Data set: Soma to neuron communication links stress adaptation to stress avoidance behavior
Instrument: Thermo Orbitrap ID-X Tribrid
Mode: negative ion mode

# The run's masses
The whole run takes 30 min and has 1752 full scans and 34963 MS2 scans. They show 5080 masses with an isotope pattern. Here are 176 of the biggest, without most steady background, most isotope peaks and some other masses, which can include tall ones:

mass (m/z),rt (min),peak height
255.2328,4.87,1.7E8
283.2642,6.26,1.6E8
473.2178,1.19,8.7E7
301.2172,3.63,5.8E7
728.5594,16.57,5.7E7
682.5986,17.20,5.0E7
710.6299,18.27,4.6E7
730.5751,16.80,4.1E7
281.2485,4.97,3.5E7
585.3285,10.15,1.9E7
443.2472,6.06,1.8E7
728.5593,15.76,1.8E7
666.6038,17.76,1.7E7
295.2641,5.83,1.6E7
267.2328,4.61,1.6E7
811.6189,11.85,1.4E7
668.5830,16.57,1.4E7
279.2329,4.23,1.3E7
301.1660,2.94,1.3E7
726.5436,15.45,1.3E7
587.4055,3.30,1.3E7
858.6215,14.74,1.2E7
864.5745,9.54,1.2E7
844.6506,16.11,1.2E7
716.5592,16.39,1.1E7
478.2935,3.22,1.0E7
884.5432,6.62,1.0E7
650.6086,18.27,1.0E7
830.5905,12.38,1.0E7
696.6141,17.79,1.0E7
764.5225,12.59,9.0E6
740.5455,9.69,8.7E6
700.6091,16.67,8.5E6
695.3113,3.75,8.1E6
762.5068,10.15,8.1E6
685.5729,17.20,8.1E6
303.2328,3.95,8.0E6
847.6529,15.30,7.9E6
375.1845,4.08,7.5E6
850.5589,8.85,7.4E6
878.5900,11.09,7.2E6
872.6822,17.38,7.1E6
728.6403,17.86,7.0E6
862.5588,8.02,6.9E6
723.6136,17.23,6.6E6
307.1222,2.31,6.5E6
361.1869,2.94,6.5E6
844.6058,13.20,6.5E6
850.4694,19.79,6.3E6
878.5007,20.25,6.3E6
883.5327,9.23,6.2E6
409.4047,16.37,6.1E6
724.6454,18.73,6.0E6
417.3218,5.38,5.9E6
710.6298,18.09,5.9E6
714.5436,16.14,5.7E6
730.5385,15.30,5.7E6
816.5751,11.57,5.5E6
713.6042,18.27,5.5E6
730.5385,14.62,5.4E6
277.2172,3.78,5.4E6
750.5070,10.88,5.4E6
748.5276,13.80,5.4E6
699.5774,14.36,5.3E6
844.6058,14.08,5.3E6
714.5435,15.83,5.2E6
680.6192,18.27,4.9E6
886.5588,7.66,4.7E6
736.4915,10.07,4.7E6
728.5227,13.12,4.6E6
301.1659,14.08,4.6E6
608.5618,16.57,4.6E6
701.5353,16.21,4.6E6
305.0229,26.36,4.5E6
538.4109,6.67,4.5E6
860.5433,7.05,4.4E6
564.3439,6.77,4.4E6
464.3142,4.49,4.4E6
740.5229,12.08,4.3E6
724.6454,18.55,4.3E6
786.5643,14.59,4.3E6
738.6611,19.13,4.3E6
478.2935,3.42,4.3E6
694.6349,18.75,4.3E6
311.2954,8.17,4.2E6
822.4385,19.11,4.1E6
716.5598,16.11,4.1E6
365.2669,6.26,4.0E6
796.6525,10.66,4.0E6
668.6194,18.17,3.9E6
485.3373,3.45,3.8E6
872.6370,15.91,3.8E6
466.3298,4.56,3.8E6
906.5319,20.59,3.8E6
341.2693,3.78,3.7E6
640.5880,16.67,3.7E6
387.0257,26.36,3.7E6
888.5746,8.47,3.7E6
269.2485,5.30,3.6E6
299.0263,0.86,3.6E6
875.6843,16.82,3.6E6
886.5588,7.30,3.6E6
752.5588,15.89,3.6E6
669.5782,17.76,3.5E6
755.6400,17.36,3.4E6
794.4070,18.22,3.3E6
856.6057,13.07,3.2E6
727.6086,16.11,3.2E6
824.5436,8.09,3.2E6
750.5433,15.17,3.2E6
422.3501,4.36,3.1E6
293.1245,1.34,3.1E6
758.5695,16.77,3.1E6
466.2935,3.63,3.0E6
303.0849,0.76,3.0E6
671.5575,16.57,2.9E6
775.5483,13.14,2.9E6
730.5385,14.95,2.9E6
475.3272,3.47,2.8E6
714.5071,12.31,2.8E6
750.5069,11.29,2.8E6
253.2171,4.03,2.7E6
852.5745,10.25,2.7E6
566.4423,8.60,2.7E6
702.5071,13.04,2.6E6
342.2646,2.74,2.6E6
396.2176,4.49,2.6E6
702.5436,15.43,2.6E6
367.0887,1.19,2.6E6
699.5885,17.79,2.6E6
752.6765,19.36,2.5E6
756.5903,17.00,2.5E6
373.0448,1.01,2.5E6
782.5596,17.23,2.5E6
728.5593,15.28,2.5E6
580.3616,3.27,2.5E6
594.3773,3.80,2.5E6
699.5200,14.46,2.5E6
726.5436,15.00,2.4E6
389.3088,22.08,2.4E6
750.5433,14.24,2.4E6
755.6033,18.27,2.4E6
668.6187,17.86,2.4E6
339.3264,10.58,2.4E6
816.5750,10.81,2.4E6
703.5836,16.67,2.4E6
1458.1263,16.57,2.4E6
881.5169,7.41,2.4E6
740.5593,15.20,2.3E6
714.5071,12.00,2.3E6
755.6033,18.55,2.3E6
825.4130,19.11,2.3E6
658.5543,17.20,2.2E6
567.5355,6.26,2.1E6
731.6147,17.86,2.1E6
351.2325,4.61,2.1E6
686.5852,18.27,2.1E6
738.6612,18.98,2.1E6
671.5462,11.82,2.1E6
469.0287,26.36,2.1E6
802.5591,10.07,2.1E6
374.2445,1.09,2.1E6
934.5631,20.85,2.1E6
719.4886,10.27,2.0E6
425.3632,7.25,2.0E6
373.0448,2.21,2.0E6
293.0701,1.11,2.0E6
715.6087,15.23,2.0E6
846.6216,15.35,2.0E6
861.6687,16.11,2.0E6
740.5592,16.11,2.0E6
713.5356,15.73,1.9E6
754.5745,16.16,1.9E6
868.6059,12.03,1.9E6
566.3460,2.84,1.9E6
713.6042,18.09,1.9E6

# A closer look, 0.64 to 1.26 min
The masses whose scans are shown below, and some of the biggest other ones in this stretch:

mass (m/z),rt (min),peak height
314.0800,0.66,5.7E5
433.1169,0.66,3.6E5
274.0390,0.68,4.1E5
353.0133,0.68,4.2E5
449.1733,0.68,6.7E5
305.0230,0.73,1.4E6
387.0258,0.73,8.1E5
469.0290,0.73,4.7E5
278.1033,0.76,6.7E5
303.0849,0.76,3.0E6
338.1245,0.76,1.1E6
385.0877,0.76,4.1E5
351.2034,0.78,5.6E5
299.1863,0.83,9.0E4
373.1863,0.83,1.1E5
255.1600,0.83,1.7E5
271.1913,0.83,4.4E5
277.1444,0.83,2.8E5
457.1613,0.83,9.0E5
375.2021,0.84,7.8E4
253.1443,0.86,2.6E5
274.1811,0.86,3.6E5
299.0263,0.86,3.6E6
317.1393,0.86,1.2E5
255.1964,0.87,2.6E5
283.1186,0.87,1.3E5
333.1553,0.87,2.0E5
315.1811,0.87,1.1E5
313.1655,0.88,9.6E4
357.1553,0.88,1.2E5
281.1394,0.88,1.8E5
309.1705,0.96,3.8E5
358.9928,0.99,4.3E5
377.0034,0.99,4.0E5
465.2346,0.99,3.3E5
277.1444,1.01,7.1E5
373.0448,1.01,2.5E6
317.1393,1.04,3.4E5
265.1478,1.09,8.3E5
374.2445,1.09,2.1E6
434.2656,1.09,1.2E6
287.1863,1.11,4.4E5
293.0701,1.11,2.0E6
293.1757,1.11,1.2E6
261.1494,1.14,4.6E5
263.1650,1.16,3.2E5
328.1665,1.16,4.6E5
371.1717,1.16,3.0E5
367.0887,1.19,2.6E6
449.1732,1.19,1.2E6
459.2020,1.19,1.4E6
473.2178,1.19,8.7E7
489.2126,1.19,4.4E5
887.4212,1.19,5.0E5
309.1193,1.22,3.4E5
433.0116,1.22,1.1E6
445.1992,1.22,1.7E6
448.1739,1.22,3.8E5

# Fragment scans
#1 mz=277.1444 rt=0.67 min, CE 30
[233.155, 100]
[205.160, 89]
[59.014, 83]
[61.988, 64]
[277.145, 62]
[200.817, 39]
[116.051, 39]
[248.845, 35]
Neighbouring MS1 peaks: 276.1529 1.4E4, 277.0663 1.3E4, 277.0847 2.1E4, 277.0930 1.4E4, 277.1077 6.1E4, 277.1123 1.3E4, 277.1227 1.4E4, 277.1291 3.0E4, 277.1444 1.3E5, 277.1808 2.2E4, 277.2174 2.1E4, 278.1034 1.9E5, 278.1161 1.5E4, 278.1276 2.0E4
Composition C16H21O4-; not identified further. (p = 0.98).
Peaks:
- 59.014: C2H3O2-
- 205.160: C14H21O- loss of C2O3
- 233.155: C15H21O2- loss of CO2
- 277.145: C16H21O4- precursor

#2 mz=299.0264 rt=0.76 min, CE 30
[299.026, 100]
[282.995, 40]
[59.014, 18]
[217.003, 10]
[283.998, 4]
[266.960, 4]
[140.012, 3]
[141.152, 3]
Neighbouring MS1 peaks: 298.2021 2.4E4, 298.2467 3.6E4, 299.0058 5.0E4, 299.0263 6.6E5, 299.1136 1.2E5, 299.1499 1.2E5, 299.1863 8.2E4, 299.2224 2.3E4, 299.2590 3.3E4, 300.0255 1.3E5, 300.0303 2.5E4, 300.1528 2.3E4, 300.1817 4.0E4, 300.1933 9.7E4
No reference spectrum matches. Ranked ion formulas (unconfirmed): C9H7N4O8-, score 0.65. The first would be C9H8N4O8 as [M-H]-.

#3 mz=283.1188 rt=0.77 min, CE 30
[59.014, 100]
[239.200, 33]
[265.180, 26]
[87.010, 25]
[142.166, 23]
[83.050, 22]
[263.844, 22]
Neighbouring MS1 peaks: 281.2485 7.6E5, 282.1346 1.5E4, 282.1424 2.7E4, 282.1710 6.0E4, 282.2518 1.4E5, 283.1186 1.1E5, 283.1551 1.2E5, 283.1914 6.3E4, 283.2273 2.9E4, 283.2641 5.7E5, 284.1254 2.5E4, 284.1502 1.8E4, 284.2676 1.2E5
Tentative composition C14H19O6-. This scan alone may not settle the call. (p = 0.89) The spectrum may be mixed.
Peaks:
- 59.014: C2H3O2-
- 83.050: C5H7O-
- 87.010: C3H3O3- loss of C11H16O3

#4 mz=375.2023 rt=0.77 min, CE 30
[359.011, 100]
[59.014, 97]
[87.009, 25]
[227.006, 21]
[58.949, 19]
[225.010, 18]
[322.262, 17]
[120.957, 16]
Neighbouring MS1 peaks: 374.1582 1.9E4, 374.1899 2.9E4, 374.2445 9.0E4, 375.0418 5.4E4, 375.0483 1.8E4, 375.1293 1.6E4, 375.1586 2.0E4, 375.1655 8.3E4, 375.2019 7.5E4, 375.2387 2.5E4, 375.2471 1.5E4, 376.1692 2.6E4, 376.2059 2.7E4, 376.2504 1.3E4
Composition C18H31O8-; not identified further. This scan alone may not settle the call. Much of the strong signal is not assigned to this ion. The spectrum may be mixed.

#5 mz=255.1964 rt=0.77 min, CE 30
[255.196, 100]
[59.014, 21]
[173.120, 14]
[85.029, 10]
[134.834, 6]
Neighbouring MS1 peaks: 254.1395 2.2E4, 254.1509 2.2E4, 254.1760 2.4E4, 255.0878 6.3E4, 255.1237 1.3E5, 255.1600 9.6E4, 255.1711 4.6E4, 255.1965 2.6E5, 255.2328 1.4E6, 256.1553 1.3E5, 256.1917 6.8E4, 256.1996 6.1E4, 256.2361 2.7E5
Composition C15H27O3-; not identified further. (p = 0.98).
Peaks:
- 59.014: C2H3O2- loss of C13H24O
- 85.029: C4H5O2- loss of C11H22O
- 255.196: C15H27O3- precursor

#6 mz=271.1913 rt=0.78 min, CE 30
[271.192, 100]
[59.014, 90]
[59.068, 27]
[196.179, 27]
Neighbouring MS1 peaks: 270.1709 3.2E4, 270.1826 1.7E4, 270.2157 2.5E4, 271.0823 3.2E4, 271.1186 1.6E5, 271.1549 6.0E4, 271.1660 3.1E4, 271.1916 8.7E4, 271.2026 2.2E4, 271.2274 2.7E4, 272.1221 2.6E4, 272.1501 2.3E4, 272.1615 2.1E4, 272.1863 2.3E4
Composition C15H27O4-; not identified further. (p = 0.94).
Peaks:
- 59.014: C2H3O2-
- 271.192: C15H27O4- precursor

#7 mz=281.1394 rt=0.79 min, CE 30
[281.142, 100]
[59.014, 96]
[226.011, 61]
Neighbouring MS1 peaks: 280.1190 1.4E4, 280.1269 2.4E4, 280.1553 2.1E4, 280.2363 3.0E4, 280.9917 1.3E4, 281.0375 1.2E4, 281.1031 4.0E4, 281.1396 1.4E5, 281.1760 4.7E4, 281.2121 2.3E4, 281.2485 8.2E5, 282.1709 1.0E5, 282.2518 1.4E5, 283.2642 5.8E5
Tentative composition C15H21O5-. This ion alone may not settle the call. (p = 0.72) The spectrum may be mixed.
Peaks:
- 59.014: C2H3O2-
- 281.142: C15H21O5- precursor

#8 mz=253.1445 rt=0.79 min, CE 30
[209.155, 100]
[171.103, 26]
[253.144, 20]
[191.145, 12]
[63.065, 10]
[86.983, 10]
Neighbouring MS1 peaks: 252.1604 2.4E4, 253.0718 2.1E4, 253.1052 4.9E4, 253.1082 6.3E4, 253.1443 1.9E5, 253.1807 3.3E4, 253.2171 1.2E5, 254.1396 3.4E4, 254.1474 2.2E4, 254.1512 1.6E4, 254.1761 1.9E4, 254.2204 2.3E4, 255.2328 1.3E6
C14H21O4-; most likely C14H22O4 as [M-H]-. No structure assigned. (p = 0.77) The spectrum may be mixed.
Peaks:
- 171.103: C9H15O3- loss of C5H6O
- 209.155: C13H21O2- loss of CO2
- 253.144: C14H21O4- precursor
Candidates for C14H22O4 [M-H]-, with the chance of each:
- 0.26 C=C1C(=O)OC(CCCCCCCC)C1C(=O)O
- 0.05 2,4,7,9-tetramethyldeca-2,8-dienedioic acid, CC(=CC(C)CCC(C)C=C(C)C(=O)O)C(=O)O
- 0.69 none of these

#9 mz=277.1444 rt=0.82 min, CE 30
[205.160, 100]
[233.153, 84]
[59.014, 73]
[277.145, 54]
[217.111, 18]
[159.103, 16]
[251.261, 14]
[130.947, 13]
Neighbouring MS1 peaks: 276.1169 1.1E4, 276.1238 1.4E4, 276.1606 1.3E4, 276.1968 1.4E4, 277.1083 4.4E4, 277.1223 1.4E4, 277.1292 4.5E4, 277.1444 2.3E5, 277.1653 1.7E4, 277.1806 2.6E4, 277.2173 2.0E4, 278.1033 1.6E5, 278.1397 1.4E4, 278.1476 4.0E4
C16H21O4-; most likely C16H22O4 as [M-H]-. No structure assigned. (p = 0.92).
Peaks:
- 59.014: C2H3O2-
- 159.103: C8H15O3- loss of C8H6O
- 205.160: C14H21O- loss of C2O3
- 277.145: C16H21O4- precursor
Candidates for C16H22O4 [M-H]-, with the chance of each:
- 0.11 CC1(C)CCCC2(C)C3C(=CCC12)C(=O)OC3OC=O
- 0.03 Octyl hydrogen phthalate, CCCCCCCCOC(=O)c1ccccc1C(=O)O
- 0.03 CC1=C(C(=O)C(=O)O)C(C)(C=O)CC2CC(C)(C)CC12
- 0.83 none of these

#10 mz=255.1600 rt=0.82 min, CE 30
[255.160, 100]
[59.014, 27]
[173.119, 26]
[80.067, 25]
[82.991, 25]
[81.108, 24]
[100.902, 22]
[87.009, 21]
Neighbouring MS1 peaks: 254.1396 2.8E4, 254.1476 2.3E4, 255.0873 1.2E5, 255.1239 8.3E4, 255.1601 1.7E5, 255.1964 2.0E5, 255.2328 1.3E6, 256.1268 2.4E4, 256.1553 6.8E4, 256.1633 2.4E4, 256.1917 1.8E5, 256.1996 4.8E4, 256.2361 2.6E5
Composition C14H23O4-; not identified further. This scan alone may not settle the call. The spectrum may be mixed.

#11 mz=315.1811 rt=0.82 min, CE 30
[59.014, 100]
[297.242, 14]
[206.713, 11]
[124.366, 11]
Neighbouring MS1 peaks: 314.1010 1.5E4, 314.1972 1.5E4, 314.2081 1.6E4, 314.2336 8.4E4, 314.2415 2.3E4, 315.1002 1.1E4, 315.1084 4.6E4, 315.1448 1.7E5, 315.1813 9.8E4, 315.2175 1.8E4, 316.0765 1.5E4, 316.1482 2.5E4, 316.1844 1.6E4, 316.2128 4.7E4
Tentative composition C16H27O6-. (p = 0.65) The spectrum may be mixed.
Peaks:
- 59.014: C2H3O2-

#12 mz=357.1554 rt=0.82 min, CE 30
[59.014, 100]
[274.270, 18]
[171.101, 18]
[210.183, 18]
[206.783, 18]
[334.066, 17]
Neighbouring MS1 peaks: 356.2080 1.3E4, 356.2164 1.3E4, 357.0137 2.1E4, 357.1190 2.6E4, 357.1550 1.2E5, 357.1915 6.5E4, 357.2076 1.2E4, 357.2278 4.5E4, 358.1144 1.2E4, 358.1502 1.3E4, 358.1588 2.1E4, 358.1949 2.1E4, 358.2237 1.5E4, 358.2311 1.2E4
Composition C17H25O8-; not identified further. This scan alone may not settle the call. (p = 0.93) The spectrum may be mixed.
Peaks:
- 59.014: C2H3O2-

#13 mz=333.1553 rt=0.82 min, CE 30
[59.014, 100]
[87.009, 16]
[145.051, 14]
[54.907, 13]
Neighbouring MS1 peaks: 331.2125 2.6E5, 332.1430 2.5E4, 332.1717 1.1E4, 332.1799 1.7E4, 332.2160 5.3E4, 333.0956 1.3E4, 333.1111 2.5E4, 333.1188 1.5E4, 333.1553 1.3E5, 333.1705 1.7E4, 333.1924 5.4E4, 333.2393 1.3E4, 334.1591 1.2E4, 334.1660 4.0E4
Tentative composition C15H25O8-. (p = 0.53) The spectrum may be mixed.
Peaks:
- 59.014: C2H3O2-
- 87.009: C3H3O3-
- 145.051: C6H9O4- loss of C9H16O4

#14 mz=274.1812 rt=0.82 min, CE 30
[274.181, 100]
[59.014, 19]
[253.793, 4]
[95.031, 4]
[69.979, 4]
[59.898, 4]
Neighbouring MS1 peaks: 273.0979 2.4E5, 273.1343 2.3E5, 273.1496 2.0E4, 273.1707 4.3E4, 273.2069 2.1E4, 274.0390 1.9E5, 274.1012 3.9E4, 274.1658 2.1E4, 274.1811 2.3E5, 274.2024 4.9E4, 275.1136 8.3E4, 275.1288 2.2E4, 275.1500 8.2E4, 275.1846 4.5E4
Tentative composition C17H24NO2-. This scan alone may not settle the call. (p = 0.88) The spectrum may be mixed.
Peaks:
- 59.014: C2H3O2-
- 274.181: C17H24NO2- precursor

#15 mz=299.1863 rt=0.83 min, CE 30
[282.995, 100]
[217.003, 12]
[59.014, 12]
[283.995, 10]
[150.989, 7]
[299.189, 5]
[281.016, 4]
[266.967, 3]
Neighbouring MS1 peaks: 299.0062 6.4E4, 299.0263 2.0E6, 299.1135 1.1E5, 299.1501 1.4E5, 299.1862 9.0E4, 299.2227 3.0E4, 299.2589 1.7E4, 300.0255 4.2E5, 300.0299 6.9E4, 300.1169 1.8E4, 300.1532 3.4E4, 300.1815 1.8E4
Tentative composition C16H27O5-. This scan alone may not settle the call. The spectrum may be mixed.

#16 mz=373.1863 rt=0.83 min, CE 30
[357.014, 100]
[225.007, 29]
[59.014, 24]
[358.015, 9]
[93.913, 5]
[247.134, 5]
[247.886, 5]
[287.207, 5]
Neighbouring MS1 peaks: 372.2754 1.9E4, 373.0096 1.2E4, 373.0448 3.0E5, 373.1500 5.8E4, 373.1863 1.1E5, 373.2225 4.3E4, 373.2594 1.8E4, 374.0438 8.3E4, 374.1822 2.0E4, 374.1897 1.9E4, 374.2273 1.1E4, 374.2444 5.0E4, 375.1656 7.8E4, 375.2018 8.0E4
Tentative composition C18H29O8-. This scan alone may not settle the call. Much of the strong signal is not assigned to this ion. The spectrum may be mixed.

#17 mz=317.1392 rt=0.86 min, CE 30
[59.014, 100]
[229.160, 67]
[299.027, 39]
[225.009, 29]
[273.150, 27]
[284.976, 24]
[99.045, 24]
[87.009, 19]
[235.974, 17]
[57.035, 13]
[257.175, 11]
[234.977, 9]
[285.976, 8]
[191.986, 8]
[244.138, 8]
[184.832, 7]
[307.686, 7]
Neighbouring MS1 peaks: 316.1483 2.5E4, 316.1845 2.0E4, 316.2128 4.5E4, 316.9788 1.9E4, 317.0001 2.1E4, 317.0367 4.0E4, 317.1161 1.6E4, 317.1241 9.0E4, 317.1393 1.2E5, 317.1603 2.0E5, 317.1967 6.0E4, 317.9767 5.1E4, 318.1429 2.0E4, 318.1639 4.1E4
Tentative composition C18H21O5-. This scan alone may not settle the call. (p = 0.83) The spectrum may be mixed.
Peaks:
- 57.035: C3H5O-
- 59.014: C2H3O2-
- 87.009: C3H3O3-
- 99.045: C5H7O2-
- 229.160: C16H21O- loss of C2O4
- 273.150: C17H21O3- loss of CO2

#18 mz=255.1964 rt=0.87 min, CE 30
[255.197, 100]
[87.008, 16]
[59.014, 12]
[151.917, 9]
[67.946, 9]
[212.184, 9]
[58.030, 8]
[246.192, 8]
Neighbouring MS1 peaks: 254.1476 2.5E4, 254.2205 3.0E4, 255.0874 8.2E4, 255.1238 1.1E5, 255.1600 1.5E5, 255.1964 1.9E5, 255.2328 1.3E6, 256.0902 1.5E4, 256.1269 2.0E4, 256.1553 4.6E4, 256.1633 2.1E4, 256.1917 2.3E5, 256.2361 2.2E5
Tentative composition C15H27O3-. The spectrum may be mixed.

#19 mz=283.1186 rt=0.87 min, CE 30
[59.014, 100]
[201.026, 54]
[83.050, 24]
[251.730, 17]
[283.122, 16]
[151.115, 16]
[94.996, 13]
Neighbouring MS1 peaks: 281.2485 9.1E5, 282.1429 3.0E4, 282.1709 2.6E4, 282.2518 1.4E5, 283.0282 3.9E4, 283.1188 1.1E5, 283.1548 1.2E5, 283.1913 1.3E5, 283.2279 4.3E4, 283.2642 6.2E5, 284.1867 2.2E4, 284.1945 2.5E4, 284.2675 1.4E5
Tentative composition C14H19O6-. This scan alone may not settle the call. (p = 0.89) The spectrum may be mixed.
Peaks:
- 59.014: C2H3O2-
- 83.050: C5H7O-
- 283.122: C14H19O6- precursor

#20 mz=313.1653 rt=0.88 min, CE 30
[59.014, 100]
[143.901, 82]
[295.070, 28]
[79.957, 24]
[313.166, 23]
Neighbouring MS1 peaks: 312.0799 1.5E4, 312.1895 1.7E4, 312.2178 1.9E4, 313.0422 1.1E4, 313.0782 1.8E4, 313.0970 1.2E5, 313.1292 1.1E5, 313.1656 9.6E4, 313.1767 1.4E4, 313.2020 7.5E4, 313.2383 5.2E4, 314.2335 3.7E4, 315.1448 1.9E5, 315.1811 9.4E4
Tentative composition C16H25O6-. This scan alone may not settle the call. The spectrum may be mixed.

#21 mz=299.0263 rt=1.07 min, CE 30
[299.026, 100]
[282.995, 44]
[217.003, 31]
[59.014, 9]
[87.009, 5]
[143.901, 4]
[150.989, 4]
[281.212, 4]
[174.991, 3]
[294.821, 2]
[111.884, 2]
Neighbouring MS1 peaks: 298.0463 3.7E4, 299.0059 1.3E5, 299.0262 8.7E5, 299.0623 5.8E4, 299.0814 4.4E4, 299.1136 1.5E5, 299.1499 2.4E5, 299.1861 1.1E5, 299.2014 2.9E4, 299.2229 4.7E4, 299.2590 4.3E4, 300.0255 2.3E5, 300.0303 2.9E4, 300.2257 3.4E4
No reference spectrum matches. No confident formula.

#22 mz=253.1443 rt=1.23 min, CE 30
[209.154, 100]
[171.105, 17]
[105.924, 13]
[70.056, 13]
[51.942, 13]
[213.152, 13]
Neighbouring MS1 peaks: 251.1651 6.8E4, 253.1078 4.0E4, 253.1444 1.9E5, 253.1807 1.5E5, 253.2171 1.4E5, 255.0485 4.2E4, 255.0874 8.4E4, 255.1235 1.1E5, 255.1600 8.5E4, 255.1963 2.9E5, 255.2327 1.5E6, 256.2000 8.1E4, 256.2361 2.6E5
C14H21O4-; most likely C14H22O4 as [M-H]-. No structure assigned. (p = 0.97).
Peaks:
- 209.154: C13H21O2- loss of CO2
Candidates for C14H22O4 [M-H]-, with the chance of each:
- 0.29 C=C1C(=O)OC(CCCCCCCC)C1C(=O)O
- 0.03 4-methyl-2-octyl-5-oxo-2H-furan-3-carboxylic acid, CCCCCCCCC1OC(=O)C(C)=C1C(=O)O
- 0.68 none of these

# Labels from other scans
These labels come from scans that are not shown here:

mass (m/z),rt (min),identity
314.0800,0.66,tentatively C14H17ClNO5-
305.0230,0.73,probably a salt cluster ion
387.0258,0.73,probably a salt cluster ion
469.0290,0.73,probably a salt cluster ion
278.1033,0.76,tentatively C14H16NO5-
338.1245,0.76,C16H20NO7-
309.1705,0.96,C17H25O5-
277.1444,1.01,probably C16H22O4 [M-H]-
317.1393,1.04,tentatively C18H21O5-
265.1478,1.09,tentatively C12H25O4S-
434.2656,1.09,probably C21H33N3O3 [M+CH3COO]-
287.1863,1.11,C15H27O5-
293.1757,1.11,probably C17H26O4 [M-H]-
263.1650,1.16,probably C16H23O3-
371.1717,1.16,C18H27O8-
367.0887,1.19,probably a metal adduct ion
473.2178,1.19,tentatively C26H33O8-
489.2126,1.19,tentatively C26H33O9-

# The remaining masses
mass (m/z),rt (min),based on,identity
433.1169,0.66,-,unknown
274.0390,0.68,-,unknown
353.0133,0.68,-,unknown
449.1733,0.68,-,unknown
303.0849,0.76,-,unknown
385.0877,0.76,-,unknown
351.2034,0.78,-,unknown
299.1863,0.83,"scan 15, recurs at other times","tentatively C16H27O5- (the spectrum may be mixed) (perhaps background, or a peak's tail)"
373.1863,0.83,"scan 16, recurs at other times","tentatively C18H29O8- (the spectrum may be mixed) (perhaps background, or a peak's tail)"
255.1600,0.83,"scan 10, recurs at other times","probably C14H23O4- (the spectrum may be mixed) (perhaps background, or a peak's tail)"
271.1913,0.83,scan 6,C15H27O4-
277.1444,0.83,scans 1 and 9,probably C16H22O4 [M-H]-
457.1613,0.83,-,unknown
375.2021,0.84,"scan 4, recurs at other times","probably C18H31O8- (the spectrum may be mixed) (perhaps background, or a peak's tail)"
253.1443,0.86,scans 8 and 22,probably C14H22O4 [M-H]- (the spectrum may be mixed)
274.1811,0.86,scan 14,tentatively C17H24NO2- (the spectrum may be mixed)
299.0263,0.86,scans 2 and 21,unknown
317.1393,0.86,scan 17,tentatively C18H21O5- (the spectrum may be mixed)
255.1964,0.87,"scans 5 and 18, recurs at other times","C15H27O3- (perhaps background, or a peak's tail)"
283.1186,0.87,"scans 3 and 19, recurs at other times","tentatively C14H19O6- (the spectrum may be mixed) (perhaps background, or a peak's tail)"
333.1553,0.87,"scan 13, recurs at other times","tentatively C15H25O8- (the spectrum may be mixed) (perhaps background, or a peak's tail)"
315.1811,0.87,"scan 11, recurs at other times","tentatively C16H27O6- (the spectrum may be mixed) (perhaps background, or a peak's tail)"
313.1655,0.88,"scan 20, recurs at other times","tentatively C16H25O6- (the spectrum may be mixed) (perhaps background, or a peak's tail)"
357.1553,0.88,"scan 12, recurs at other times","probably C17H25O8- (the spectrum may be mixed) (perhaps background, or a peak's tail)"
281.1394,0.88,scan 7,tentatively C15H21O5- (the spectrum may be mixed)
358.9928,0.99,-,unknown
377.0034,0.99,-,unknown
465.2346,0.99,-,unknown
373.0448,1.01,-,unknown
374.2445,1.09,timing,probably [M-H]- of the molecule that gives 434.2656 (C21H33N3O3)
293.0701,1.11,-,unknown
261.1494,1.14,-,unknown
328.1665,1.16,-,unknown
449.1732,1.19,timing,probably [M+Cl]- of the molecule that gives 473.2178 (tentatively C24H30O6)
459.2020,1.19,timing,probably [M+HCOO]- of the molecule that gives 473.2178 (tentatively C24H30O6)
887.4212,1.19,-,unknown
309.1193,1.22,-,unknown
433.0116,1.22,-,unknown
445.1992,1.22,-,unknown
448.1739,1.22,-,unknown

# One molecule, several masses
- At 1.09 min, 2 masses probably come from one molecule, C21H33N3O3: 434.2656 [M+CH3COO]- and 374.2445 [M-H]-.
- At 1.19 min, 3 masses probably come from one molecule, C24H30O6: 473.2178 [M+CH3COO]-, 459.2020 [M+HCOO]- and 449.1732 [M+Cl]-.